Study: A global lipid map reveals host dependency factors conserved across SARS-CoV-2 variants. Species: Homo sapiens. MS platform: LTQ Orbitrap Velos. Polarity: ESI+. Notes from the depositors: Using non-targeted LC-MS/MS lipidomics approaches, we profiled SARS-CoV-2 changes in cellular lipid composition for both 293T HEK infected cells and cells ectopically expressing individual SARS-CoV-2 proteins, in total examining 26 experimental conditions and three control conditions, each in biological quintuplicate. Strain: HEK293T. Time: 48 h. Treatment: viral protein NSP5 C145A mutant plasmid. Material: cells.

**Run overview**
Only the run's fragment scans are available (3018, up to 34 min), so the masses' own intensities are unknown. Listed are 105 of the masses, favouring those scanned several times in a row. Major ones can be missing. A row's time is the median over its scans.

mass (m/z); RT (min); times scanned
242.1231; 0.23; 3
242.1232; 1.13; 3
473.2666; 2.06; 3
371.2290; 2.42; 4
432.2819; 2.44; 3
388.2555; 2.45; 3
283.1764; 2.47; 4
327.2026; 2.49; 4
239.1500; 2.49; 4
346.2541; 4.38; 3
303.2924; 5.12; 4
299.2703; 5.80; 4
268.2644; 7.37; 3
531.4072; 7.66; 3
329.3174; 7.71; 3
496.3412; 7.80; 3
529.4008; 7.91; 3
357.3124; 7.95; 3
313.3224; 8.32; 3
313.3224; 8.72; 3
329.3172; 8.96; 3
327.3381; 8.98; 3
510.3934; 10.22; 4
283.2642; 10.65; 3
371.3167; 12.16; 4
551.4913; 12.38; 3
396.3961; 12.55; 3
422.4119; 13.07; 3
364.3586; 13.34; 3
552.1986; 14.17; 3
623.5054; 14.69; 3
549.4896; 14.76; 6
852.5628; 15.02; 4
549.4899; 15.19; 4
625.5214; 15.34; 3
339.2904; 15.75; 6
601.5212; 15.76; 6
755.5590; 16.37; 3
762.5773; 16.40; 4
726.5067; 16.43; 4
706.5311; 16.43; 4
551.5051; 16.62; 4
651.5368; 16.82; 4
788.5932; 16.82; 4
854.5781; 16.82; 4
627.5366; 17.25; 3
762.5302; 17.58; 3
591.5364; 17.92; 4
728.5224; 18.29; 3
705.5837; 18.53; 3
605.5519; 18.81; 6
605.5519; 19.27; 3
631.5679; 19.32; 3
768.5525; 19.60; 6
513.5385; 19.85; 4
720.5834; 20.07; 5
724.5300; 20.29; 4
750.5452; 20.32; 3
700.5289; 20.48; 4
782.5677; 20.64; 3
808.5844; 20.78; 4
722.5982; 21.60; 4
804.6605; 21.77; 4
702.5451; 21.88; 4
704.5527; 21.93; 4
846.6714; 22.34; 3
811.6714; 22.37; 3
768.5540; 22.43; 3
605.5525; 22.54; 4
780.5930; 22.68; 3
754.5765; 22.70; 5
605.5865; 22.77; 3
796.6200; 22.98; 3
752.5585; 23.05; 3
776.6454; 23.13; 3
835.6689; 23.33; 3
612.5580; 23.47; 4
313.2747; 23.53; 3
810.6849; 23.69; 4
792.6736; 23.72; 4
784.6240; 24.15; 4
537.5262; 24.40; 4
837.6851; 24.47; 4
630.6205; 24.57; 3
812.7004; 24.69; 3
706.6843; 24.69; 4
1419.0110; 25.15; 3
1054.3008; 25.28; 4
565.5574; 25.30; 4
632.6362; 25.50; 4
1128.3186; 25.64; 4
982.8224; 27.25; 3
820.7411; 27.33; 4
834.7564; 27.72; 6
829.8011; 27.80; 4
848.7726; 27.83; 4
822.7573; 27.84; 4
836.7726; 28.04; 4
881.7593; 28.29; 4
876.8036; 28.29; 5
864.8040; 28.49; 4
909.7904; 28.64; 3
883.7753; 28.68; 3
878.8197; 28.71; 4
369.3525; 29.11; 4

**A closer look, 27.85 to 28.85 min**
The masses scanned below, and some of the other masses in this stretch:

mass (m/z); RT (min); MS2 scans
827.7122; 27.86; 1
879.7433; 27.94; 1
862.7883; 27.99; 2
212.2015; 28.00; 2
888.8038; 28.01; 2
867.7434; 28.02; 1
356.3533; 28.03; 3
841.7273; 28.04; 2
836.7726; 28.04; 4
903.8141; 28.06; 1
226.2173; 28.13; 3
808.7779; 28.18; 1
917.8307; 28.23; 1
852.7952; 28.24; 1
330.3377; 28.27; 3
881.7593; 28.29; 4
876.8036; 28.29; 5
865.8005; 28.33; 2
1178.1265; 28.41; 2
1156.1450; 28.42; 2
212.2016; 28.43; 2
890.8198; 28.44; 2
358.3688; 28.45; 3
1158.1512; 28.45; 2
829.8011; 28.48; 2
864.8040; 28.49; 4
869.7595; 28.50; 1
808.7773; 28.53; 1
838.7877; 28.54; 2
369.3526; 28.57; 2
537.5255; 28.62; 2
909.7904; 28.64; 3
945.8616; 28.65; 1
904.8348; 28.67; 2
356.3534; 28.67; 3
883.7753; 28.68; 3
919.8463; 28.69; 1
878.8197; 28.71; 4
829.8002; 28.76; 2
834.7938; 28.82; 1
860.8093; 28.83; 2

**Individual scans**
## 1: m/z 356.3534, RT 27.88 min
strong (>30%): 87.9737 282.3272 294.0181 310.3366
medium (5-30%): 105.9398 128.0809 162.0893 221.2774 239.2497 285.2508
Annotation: Best ion formula, uncertain: C22H46NO2+. Much of the strong signal is not assigned to this ion.

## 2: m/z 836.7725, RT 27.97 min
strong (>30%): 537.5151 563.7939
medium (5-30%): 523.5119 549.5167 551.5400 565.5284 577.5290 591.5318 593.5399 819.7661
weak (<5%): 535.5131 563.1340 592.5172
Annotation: Best ion formula, uncertain: C52H102NO6+.

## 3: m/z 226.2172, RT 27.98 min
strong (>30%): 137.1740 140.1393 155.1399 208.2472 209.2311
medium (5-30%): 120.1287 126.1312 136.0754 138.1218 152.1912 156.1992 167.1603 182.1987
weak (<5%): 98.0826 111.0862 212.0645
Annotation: The ion is C14H28NO+. A better scan would help confirm this. Much of the strong signal is not assigned to this ion.

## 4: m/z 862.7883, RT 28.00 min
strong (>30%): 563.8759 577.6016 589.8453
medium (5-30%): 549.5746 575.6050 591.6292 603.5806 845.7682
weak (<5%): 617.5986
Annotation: Best ion formula, uncertain: C54H104NO6+. A better scan would help confirm this. Much of the strong signal is not assigned to this ion.

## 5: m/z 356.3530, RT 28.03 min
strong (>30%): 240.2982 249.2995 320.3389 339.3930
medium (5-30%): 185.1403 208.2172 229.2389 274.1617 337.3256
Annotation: Best ion formula, uncertain: C22H46NO2+. Much of the strong signal is not assigned to this ion.

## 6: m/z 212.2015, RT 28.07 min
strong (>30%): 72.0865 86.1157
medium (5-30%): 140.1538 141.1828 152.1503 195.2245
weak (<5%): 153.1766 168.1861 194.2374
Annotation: Best ion formula, uncertain: C13H26NO+. Much of the strong signal is not assigned to this ion.

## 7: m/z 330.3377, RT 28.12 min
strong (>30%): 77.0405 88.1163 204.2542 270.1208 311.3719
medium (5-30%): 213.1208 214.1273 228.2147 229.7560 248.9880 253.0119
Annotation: C20H44NO2+; most likely C20H40O2 as [M+NH4]+. No structure assigned. Much of the strong signal is not assigned to this ion.

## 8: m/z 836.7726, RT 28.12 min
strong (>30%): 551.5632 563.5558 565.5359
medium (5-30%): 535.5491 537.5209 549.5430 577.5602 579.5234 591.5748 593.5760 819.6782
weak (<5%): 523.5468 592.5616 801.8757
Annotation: Best ion formula, uncertain: C52H102NO6+.

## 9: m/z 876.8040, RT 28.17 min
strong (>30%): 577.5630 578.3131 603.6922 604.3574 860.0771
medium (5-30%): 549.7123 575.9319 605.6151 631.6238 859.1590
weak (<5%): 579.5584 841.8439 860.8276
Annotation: Best ion formula, uncertain: C55H106NO6+.

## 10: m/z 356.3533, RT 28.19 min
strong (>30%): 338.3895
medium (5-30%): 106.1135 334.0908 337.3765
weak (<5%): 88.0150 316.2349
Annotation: The ion is C22H46NO2+. Much of the strong signal is not assigned to this ion.

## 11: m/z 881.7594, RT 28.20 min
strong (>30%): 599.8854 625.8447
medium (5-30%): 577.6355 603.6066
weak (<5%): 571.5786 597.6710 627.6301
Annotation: The ion is C55H102NaO6+. A better scan would help confirm this. Much of the strong signal is not assigned to this ion.

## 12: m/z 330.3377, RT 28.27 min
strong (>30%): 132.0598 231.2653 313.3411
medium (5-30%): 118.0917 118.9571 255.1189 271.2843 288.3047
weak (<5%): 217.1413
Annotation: Best ion formula, uncertain: C20H44NO2+. Much of the strong signal is not assigned to this ion.

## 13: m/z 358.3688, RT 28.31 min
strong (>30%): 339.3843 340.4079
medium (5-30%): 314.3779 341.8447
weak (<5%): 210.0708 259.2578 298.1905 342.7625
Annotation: Best ion formula, uncertain: C22H48NO2+.

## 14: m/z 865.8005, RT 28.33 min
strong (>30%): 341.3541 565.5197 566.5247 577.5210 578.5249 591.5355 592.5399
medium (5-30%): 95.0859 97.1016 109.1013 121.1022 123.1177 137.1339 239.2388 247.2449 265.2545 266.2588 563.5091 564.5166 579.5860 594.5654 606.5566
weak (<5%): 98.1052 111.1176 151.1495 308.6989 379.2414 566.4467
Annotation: Best ion formula, uncertain: C53H105N2O6+. A better scan would help confirm this.
Annotated peaks:
  m/z 591.5355 C38H71O4+
  m/z 579.5860 C37H75N2O2+
  m/z 577.5210 C37H69O4+
  m/z 565.5197 C36H69O4+
  m/z 341.3541 C21H45N2O+
  m/z 265.2545 C18H33O+
  m/z 239.2388 C16H31O+
  m/z 151.1495 C11H19+
  m/z 137.1339 C10H17+
  m/z 123.1177 C9H15+
  m/z 121.1022 C9H13+
  m/z 111.1176 C8H15+
  m/z 109.1013 C8H13+
  m/z 97.1016 C7H13+
  m/z 95.0859 C7H11+

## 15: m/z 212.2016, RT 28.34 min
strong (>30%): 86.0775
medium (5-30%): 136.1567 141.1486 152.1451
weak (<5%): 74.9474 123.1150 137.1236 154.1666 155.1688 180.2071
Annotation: Best ion formula, uncertain: C13H26NO+. A better scan would help confirm this. Much of the strong signal is not assigned to this ion.

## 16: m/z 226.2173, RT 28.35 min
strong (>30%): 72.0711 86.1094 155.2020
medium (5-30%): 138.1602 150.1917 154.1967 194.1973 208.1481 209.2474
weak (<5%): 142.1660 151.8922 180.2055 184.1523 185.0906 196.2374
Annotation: Best ion formula, uncertain: C14H28NO+. Much of the strong signal is not assigned to this ion.

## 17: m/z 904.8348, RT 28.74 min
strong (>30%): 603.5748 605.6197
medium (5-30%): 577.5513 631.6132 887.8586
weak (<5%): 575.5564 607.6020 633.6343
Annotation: Best ion formula, uncertain: C57H110NO6+. A better scan would help confirm this.

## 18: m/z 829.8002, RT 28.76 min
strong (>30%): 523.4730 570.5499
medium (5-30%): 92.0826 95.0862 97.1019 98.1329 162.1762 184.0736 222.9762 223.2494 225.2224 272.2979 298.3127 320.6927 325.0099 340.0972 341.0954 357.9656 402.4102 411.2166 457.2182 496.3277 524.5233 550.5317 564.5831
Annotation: Small ions: 97.1019 C7H13+, 95.0862 C7H11+. No confident formula. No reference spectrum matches.

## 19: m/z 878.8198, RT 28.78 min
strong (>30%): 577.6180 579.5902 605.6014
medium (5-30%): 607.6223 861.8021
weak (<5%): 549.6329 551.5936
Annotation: Best ion formula, uncertain: C55H108NO6+.

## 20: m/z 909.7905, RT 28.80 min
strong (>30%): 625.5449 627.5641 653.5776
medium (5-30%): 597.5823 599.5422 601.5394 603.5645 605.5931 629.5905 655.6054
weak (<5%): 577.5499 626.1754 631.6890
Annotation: The ion is C57H106NaO6+. A better scan would help confirm this.

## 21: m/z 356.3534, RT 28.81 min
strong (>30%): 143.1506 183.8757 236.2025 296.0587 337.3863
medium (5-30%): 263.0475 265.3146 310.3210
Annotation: The ion is C22H46NO2+. Much of the strong signal is not assigned to this ion.

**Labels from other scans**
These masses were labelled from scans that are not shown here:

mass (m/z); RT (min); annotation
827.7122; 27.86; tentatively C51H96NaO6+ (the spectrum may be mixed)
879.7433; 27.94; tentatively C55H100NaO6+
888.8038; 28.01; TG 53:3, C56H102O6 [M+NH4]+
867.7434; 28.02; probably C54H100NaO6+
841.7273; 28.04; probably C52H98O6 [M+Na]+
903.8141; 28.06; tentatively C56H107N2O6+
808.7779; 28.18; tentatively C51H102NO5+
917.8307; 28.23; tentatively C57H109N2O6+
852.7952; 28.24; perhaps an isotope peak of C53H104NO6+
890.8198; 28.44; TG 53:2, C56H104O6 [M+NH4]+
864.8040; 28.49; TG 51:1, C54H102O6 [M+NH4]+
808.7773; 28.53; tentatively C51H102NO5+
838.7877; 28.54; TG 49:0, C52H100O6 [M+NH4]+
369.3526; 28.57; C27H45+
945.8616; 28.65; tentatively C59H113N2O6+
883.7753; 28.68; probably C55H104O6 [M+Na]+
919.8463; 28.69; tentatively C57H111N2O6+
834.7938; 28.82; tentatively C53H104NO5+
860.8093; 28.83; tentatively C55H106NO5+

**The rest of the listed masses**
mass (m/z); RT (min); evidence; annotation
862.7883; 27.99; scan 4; tentatively C54H104NO6+ (the spectrum may be mixed)
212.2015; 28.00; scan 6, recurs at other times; tentatively C13H26NO+ (the spectrum may be mixed) (perhaps background, or a peak's tail)
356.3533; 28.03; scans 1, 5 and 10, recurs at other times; tentatively C22H46NO2+ (the spectrum may be mixed) (perhaps background, or a peak's tail)
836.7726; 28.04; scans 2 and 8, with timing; probably [M+NH4]+ of the molecule that gives 841.7273 (C52H98O6)
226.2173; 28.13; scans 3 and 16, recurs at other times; probably C14H28NO+ (the spectrum may be mixed) (perhaps background, or a peak's tail)
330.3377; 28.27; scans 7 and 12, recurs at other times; probably C20H40O2 [M+NH4]+ (the spectrum may be mixed) (perhaps background, or a peak's tail)
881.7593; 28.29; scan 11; probably C55H102NaO6+ (the spectrum may be mixed)
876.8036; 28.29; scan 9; tentatively C55H106NO6+
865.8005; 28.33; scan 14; tentatively C53H105N2O6+
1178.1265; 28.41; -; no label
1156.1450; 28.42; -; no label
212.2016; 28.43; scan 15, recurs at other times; tentatively C13H26NO+ (the spectrum may be mixed) (perhaps background, or a peak's tail)
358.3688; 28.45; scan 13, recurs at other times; tentatively C22H48NO2+ (perhaps background, or a peak's tail)
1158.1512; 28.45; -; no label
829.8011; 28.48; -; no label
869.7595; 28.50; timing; probably [M+Na]+ of the molecule that gives 864.8040 (TG 51:1)
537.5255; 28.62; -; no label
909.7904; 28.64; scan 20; probably C57H106NaO6+
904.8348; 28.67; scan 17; tentatively C57H110NO6+
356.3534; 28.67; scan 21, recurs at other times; probably C22H46NO2+ (the spectrum may be mixed) (perhaps background, or a peak's tail)
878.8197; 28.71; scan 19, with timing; probably [M+NH4]+ of the molecule that gives 883.7753 (C55H104O6)
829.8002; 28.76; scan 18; no label

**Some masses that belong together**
- At 28.04 min, 2 masses probably come from one molecule, C52H98O6: 841.7273 [M+Na]+ and 836.7726 [M+NH4]+.
- At 28.49 min, 2 masses probably come from one molecule, TG 51:1 (C54H102O6): 864.8040 [M+NH4]+ and 869.7595 [M+Na]+.
- At 28.68 min, 2 masses probably come from one molecule, C55H104O6: 883.7753 [M+Na]+ and 878.8197 [M+NH4]+.